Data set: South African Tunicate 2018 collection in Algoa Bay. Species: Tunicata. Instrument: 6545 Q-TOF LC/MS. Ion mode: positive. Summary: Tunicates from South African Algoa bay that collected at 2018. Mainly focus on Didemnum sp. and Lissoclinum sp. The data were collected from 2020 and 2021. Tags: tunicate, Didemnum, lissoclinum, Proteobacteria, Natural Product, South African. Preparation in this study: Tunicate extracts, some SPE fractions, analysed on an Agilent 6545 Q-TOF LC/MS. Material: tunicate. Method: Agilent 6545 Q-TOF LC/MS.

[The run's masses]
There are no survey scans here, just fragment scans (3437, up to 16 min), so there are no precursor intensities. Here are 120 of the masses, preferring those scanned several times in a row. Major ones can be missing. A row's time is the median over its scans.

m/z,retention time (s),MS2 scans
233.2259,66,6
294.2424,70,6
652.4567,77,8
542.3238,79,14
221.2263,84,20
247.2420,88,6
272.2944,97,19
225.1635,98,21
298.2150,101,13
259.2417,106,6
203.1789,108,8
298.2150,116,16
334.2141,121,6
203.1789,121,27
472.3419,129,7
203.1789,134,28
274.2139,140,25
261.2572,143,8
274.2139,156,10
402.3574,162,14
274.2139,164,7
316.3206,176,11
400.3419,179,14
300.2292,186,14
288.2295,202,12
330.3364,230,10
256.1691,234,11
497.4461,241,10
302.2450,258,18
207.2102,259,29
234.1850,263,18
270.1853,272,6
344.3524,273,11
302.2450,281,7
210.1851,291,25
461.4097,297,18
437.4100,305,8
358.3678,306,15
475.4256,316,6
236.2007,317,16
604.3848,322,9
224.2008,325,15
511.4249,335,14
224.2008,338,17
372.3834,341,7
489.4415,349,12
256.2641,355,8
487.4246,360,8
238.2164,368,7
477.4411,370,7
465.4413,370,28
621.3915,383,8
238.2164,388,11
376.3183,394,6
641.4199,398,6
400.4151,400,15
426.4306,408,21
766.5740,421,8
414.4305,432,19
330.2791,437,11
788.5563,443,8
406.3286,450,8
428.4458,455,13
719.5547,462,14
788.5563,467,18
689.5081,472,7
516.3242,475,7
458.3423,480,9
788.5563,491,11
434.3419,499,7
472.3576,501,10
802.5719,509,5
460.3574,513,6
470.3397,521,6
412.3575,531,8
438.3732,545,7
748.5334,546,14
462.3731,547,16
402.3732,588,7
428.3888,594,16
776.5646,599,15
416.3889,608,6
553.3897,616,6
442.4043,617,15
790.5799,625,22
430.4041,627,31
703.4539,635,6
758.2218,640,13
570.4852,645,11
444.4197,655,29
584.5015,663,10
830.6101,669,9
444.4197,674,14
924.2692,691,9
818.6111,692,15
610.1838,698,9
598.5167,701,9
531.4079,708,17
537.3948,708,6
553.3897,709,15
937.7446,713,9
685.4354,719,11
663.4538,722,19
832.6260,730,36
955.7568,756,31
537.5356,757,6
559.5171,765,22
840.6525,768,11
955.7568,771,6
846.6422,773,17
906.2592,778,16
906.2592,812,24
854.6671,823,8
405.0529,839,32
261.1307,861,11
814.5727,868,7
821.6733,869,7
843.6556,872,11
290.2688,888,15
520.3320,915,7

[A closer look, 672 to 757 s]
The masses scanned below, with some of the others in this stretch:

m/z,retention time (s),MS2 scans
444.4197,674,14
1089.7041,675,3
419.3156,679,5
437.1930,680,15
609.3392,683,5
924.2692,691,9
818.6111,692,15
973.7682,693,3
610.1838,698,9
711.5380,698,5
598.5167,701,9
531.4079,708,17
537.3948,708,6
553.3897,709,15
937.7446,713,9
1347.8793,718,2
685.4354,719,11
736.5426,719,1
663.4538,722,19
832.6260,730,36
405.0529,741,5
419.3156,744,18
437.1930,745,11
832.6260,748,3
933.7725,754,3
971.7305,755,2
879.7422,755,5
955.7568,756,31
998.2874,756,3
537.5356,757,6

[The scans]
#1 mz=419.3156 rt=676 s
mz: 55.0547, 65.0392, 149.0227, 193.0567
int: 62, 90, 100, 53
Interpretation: Likely formula C26H42O4 ([M+H]+, ion C26H43O4+). Confidence 0.73. Likely class: Benzene and substituted derivatives.
Candidates for C26H42O4 [M+H]+, with the chance of each: Diisononyl phthalate, CC(C)CCCCCCOC(=O)c1ccccc1C(=O)OCCCCCCC(C)C (26%); Octyl decyl phthalate, CCCCCCCCCCOC(=O)c1ccccc1C(=O)OCCCCCCCC (5%); CCCCC(C)COC(=O)c1ccccc1C(=O)OCCC(C)CC(C)CCCC (4%); not listed (65%)
Assigned peaks: 55.0547 C4H7+; 65.0392 C5H5+; 149.0227 C8H5O3+

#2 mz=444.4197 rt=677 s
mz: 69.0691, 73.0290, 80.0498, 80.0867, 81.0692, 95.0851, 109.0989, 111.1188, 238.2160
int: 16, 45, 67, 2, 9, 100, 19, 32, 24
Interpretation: Best ion formula, uncertain: C30H54NO+. Confidence 0.82.
Candidates for C30H53NO [M+H]+, with the chance of each: CCCC1CC2N(C)C(=O)CCC2(C)C2CCC3(C)C(C(C)CCCC(C)C)CCC3C12 (22%); CC(C)CCCC(C)C1CCC2C3CC=C4CC(OCCCN)CCC4(C)C3CCC12C (12%); CC(C)CCCC(C)C1CCNC2(C)C3=CCC4C(C)(C)C(O)CCC4(C)C3CCC12C (9%); not listed (57%)
Assigned peaks: 69.0691 C5H9+; 80.0498 C5H6N+; 81.0692 C6H9+; 95.0851 C7H11+; 238.2160 C15H28NO+

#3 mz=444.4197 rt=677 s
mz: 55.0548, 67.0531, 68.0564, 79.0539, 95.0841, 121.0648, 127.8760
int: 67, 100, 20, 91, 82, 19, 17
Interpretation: Best ion formula, uncertain: C30H54NO+.

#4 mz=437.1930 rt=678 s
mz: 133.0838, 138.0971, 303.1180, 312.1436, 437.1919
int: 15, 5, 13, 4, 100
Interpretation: Best ion formula, uncertain: C24H30NaO6+. A better scan would help confirm this.

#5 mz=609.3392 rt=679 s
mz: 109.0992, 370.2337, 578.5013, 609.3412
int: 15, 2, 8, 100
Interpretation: Best ion formula, uncertain: C34H50NaO8+. A better scan would help confirm this. Confidence 0.82.

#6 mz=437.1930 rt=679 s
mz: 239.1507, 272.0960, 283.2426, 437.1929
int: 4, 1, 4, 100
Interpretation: Best ion formula, uncertain: C24H30NaO6+. A better scan would help confirm this.

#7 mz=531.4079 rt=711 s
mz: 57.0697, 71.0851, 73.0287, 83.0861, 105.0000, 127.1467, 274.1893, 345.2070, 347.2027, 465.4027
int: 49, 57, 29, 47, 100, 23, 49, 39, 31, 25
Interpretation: The ion is C30H59O5S+. Confidence 0.90.
Candidates for C30H58O5S [M+H]+, with the chance of each: Didodecyl 3,3'-sulphinylbispropionate, CCCCCCCCCCCCOC(=O)CC[S+]([O-])CCC(=O)OCCCCCCCCCCCC (46%); CCCCCCCCCCCCOC(=O)CCSCCC(=O)OCCCCCCC(O)CCCCC (4%); not listed (50%)
Assigned peaks: 57.0697 C4H9+; 71.0851 C5H11+; 73.0287 C3H5O2+; 83.0861 C6H11+; 105.0000 C3H5O2S+

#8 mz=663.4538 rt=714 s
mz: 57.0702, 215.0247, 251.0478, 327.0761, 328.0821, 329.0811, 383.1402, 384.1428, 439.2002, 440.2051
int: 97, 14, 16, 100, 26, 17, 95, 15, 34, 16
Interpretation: Likely formula C42H63O4P ([M+H]+, ion C42H64O4P+). Confidence 0.94. Likely class: Organic phosphoric acids and derivatives.
Candidates for C42H63O4P [M+H]+, with the chance of each: Tris(2,4-di-tert-butylphenyl)phosphate, CC(C)(C)c1ccc(OP(=O)(Oc2ccc(C(C)(C)C)cc2C(C)(C)C)Oc2ccc(C(C)(C)C)cc2C(C)(C)C)c(C(C)(C)C)c1 (46%); tris[2-(2,4,4-trimethylpentan-2-yl)phenyl] phosphate, CC(C)(C)CC(C)(C)c1ccccc1OP(=O)(Oc1ccccc1C(C)(C)CC(C)(C)C)Oc1ccccc1C(C)(C)CC(C)(C)C (5%); not listed (49%)
Assigned peaks: 57.0702 C4H9+; 327.0761 C18H16O4P+; 383.1402 C22H24O4P+

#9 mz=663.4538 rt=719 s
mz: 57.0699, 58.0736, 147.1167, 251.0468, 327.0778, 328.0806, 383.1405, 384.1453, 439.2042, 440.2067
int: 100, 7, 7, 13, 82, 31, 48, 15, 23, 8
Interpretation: Likely formula C42H63O4P ([M+H]+, ion C42H64O4P+). Confidence 0.96.
Candidates for C42H63O4P [M+H]+, with the chance of each: Tris(2,4-di-tert-butylphenyl)phosphate, CC(C)(C)c1ccc(OP(=O)(Oc2ccc(C(C)(C)C)cc2C(C)(C)C)Oc2ccc(C(C)(C)C)cc2C(C)(C)C)c(C(C)(C)C)c1 (47%); tris[2-(2,4,4-trimethylpentan-2-yl)phenyl] phosphate, CC(C)(C)CC(C)(C)c1ccccc1OP(=O)(Oc1ccccc1C(C)(C)CC(C)(C)C)Oc1ccccc1C(C)(C)CC(C)(C)C (5%); not listed (48%)
Assigned peaks: 57.0699 C4H9+; 147.1167 C11H15+; 251.0468 C12H12O4P+; 327.0778 C18H16O4P+; 383.1405 C22H24O4P+; 439.2042 C26H32O4P+

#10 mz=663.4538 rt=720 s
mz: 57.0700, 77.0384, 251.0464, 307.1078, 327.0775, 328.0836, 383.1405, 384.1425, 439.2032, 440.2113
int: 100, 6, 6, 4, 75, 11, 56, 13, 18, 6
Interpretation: Likely formula C42H63O4P ([M+H]+, ion C42H64O4P+). Confidence 0.96. Likely class: Organic phosphoric acids and derivatives.
Candidates for C42H63O4P [M+H]+, with the chance of each: Tris(2,4-di-tert-butylphenyl)phosphate, CC(C)(C)c1ccc(OP(=O)(Oc2ccc(C(C)(C)C)cc2C(C)(C)C)Oc2ccc(C(C)(C)C)cc2C(C)(C)C)c(C(C)(C)C)c1 (47%); tris[2-(2,4,4-trimethylpentan-2-yl)phenyl] phosphate, CC(C)(C)CC(C)(C)c1ccccc1OP(=O)(Oc1ccccc1C(C)(C)CC(C)(C)C)Oc1ccccc1C(C)(C)CC(C)(C)C (5%); not listed (48%)
Assigned peaks: 57.0700 C4H9+; 77.0384 C6H5+; 251.0464 C12H12O4P+; 307.1078 C16H20O4P+; 327.0775 C18H16O4P+; 383.1405 C22H24O4P+; 439.2032 C26H32O4P+

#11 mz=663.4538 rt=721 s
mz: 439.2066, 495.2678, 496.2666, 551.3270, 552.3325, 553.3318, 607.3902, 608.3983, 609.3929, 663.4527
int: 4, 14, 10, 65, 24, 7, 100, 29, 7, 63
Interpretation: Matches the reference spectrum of Tris(2,4-di-tert-butylphenyl)phosphate. Formula C42H63O4P, ion [M+H]+, structure CC(C)(C)c1ccc(OP(=O)(Oc2ccc(C(C)(C)C)cc2C(C)(C)C)Oc2ccc(C(C)(C)C)cc2C(C)(C)C)c(C(C)(C)C)c1. Compound class: Organic acids and derivatives / Organic phosphoric acids and derivatives.
Assigned peaks: 495.2678 C30H40O4P+ (C12H24 lost); 551.3270 C34H48O4P+ (C8H16 lost); 607.3902 C38H56O4P+ (C4H8 lost); 608.3983 C38H57O4P+•; 663.4527 precursor

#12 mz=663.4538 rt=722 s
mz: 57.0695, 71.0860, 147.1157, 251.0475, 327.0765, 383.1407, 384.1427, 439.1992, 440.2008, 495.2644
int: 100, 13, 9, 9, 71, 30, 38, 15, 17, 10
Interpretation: Likely formula C42H63O4P ([M+H]+, ion C42H64O4P+). Confidence 0.95. Likely class: Organic phosphoric acids and derivatives.
Candidates for C42H63O4P [M+H]+, with the chance of each: Tris(2,4-di-tert-butylphenyl)phosphate, CC(C)(C)c1ccc(OP(=O)(Oc2ccc(C(C)(C)C)cc2C(C)(C)C)Oc2ccc(C(C)(C)C)cc2C(C)(C)C)c(C(C)(C)C)c1 (27%); tris[2-(2,4,4-trimethylpentan-2-yl)phenyl] phosphate, CC(C)(C)CC(C)(C)c1ccccc1OP(=O)(Oc1ccccc1C(C)(C)CC(C)(C)C)Oc1ccccc1C(C)(C)CC(C)(C)C (5%); tris[4-(2,4,4-trimethylpentan-2-yl)phenyl] phosphate, CC(C)(C)CC(C)(C)c1ccc(OP(=O)(Oc2ccc(C(C)(C)CC(C)(C)C)cc2)Oc2ccc(C(C)(C)CC(C)(C)C)cc2)cc1 (3%); not listed (65%)
Assigned peaks: 57.0695 C4H9+; 71.0860 C5H11+; 251.0475 C12H12O4P+; 327.0765 C18H16O4P+; 383.1407 C22H24O4P+; 495.2644 C30H40O4P+ (C12H24 lost)

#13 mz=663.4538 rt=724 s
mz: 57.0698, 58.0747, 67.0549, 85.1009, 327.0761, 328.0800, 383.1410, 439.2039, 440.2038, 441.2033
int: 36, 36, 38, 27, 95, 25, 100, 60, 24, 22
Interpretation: Likely formula C42H63O4P ([M+H]+, ion C42H64O4P+). Confidence 0.92.
Candidates for C42H63O4P [M+H]+, with the chance of each: Tris(2,4-di-tert-butylphenyl)phosphate, CC(C)(C)c1ccc(OP(=O)(Oc2ccc(C(C)(C)C)cc2C(C)(C)C)Oc2ccc(C(C)(C)C)cc2C(C)(C)C)c(C(C)(C)C)c1 (45%); tris[2-(2,4,4-trimethylpentan-2-yl)phenyl] phosphate, CC(C)(C)CC(C)(C)c1ccccc1OP(=O)(Oc1ccccc1C(C)(C)CC(C)(C)C)Oc1ccccc1C(C)(C)CC(C)(C)C (5%); not listed (50%)
Assigned peaks: 57.0698 C4H9+; 67.0549 C5H7+; 85.1009 C6H13+; 327.0761 C18H16O4P+; 383.1410 C22H24O4P+; 439.2039 C26H32O4P+

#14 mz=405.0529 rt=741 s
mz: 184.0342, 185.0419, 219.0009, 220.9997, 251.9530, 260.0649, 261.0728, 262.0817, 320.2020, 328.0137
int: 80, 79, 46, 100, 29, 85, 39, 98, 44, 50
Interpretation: Best ion formula, uncertain: C24H18ClS2+. A better scan would help confirm this. Confidence 0.74.
Assigned peaks: 184.0342 C12H8S+•; 185.0419 C12H9S+; 260.0649 C18H12S+•; 261.0728 C18H13S+ (C6H5ClS lost); 262.0817 C18H14S+•; 328.0137 C18H13ClS2+•

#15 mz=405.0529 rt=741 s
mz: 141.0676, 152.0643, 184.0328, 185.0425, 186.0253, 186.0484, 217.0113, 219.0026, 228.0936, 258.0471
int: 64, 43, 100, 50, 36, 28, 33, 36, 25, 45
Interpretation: Best ion formula, uncertain: C24H18ClS2+.

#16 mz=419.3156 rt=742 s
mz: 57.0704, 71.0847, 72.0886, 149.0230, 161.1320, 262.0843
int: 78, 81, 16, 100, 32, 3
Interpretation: Tentative formulas, best first: C26H43O4+ 0.88. The first would be C26H42O4 as [M+H]+. Assuming C26H43O4+: assigned product ions: 161.1320 C12H17+, 149.0230 C8H5O3+, 71.0847 C5H11+, 57.0704 C4H9+.

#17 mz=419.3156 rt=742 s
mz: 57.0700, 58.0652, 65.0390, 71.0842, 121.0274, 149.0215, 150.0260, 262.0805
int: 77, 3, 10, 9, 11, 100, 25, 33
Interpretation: The ion is C26H43O4+. A better scan would help confirm this. Much of the strong signal is not assigned to this ion.

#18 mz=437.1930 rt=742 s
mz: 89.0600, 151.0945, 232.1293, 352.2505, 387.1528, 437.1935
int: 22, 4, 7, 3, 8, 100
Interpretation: Best ion formula, uncertain: C24H30NaO6+. A better scan would help confirm this. Confidence 0.87.

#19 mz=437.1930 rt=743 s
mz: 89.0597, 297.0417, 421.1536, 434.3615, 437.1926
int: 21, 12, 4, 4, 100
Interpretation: Best ion formula, uncertain: C24H30NaO6+. A better scan would help confirm this. Confidence 0.87.

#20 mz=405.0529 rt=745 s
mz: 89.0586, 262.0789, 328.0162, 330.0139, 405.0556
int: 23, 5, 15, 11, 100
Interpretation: Best ion formula, uncertain: C24H18ClS2+. A better scan would help confirm this.

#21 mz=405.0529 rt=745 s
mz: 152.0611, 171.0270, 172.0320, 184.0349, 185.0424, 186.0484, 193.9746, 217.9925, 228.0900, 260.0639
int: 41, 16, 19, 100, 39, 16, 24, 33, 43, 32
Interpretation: Best ion formula, uncertain: C24H18ClS2+. A better scan would help confirm this. Confidence 0.81.
Assigned peaks: 152.0611 C12H8+•; 171.0270 C11H7S+; 184.0349 C12H8S+•; 185.0424 C12H9S+; 260.0639 C18H12S+•

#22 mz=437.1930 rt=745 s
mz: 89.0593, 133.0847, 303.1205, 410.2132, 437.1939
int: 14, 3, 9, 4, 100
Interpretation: Best ion formula, uncertain: C24H30NaO6+. Confidence 0.88.
Assigned peaks: 303.1205 C15H20NaO5+ (C9H10O lost); 437.1939 precursor

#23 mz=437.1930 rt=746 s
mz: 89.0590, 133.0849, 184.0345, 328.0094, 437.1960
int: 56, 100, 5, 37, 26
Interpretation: Best ion formula, uncertain: C24H30NaO6+. A better scan would help confirm this. Confidence 0.71.

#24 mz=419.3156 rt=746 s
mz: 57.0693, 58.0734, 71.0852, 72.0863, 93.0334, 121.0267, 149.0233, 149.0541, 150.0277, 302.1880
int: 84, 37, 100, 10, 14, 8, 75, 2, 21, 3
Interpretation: Diisononyl phthalate, C26H42O4, [M+H]+, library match (level 2). SMILES C(CCCCOC(=O)c1ccccc1C(=O)OCCCCCCC(C)C)CC(C)C No standard was run, so an isomer is possible.
Assigned peaks: 57.0693 C4H9+; 71.0852 C5H11+; 93.0334 C6H5O+; 149.0233 C8H5O3+

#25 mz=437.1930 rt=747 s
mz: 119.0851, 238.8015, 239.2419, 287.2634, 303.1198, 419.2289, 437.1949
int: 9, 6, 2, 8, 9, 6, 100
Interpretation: Best ion formula, uncertain: C24H30NaO6+.

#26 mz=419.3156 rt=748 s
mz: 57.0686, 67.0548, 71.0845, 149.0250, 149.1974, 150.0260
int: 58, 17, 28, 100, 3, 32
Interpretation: The ion is C26H43O4+. A better scan would help confirm this. Much of the strong signal is not assigned to this ion.

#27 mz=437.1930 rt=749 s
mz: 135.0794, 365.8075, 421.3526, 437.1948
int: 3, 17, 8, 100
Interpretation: Best ion formula, uncertain: C24H30NaO6+. A better scan would help confirm this.

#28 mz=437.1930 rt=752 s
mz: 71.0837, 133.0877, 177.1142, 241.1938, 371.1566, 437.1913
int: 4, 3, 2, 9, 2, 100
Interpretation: Best ion formula, uncertain: C24H30NaO6+. A better scan would help confirm this.

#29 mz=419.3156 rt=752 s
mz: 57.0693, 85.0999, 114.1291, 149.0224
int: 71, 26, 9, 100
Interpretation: Likely formula C26H42O4 ([M+H]+, ion C26H43O4+). Confidence 0.73. Likely class: Benzene and substituted derivatives.
Candidates for C26H42O4 [M+H]+, with the chance of each: Diisononyl phthalate, CC(C)CCCCCCOC(=O)c1ccccc1C(=O)OCCCCCCC(C)C (32%); Octyl decyl phthalate, CCCCCCCCCCOC(=O)c1ccccc1C(=O)OCCCCCCCC (6%); Dinonyl phthalate, CCCCCCCCCOC(=O)c1ccccc1C(=O)OCCCCCCCCC (5%); not listed (57%)
Assigned peaks: 57.0693 C4H9+; 149.0224 C8H5O3+

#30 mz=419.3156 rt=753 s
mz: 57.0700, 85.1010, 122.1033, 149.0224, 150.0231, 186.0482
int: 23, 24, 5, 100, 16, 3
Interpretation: Tentative formulas, best first: C26H43O4+ 0.80. The first would be C26H42O4 as [M+H]+. Assuming C26H43O4+: peaks explained: 149.0224 C8H5O3+, 85.1010 C6H13+, 57.0700 C4H9+.

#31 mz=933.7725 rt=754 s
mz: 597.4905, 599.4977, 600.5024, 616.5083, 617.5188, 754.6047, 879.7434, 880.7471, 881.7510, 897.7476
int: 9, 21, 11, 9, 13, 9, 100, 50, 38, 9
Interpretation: Best ion formula, uncertain: C57H105O9+. Confidence 0.61.
Assigned peaks: 879.7434 C57H99O6+ (3 H2O lost)

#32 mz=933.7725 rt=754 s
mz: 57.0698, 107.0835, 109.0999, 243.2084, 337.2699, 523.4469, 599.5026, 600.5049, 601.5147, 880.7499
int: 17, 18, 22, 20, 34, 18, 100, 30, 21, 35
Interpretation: Best ion formula, uncertain: C57H105O9+.

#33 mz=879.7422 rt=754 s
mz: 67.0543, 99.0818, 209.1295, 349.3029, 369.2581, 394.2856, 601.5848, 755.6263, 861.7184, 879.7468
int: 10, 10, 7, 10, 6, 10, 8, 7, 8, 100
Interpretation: The ion is C57H99O6+. A better scan would help confirm this.

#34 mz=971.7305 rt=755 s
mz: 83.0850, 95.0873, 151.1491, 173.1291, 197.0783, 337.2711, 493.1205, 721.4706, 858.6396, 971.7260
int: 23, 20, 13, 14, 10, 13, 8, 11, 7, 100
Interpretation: Best ion formula, uncertain: C57H104KO9+. This ion alone may not settle the call.

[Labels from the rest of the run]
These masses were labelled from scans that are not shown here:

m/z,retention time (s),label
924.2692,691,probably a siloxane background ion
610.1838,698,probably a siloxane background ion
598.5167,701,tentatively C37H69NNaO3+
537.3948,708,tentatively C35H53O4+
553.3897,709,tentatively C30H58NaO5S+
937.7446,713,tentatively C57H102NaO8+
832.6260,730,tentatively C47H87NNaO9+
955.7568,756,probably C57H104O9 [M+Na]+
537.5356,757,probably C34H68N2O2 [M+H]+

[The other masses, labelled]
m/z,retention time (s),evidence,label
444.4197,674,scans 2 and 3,tentatively C30H54NO+
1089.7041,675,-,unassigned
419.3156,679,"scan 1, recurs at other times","probably C26H42O4 [M+H]+ (perhaps background, or a peak's tail)"
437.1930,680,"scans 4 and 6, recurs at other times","tentatively C24H30NaO6+ (perhaps background, or a peak's tail)"
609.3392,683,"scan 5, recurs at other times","tentatively C34H50NaO8+ (perhaps background, or a peak's tail)"
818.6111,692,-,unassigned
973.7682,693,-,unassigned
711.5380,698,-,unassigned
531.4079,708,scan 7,C30H59O5S+
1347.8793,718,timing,"probably [2M+Na]+ of the molecule that gives 663.4538 (putatively Tris(2,4-di-tert-butylphenyl)phosphate), usually a lab contaminant"
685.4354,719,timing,"probably [M+Na]+ of the molecule that gives 663.4538 (putatively Tris(2,4-di-tert-butylphenyl)phosphate), usually a lab contaminant"
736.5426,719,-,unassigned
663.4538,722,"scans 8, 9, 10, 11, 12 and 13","putatively Tris(2,4-di-tert-butylphenyl)phosphate, C42H63O4P [M+H]+, usually a lab contaminant"
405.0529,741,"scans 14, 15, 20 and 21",tentatively C24H18ClS2+
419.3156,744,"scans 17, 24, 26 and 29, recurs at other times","putatively Diisononyl phthalate or an isomer, C26H42O4 [M+H]+, usually a lab contaminant (perhaps background, or a peak's tail)"
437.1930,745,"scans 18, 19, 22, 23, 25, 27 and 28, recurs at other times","tentatively C24H30NaO6+ (perhaps background, or a peak's tail)"
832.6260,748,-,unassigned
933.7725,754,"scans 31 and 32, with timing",probably [M+H]+ of the molecule that gives 955.7568 (C57H104O9)
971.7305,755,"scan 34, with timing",probably [M+K]+ of the molecule that gives 955.7568 (C57H104O9)
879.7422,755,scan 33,probably C57H99O6+
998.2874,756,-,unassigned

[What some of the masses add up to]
- At 722 s, 3 masses probably come from one molecule, putatively Tris(2,4-di-tert-butylphenyl)phosphate (C42H63O4P), usually a lab contaminant: 663.4538 [M+H]+, 685.4354 [M+Na]+ and 1347.8793 [2M+Na]+.
- At 756 s, 3 masses probably come from one molecule, C57H104O9: 955.7568 [M+Na]+, 933.7725 [M+H]+ and 971.7305 [M+K]+.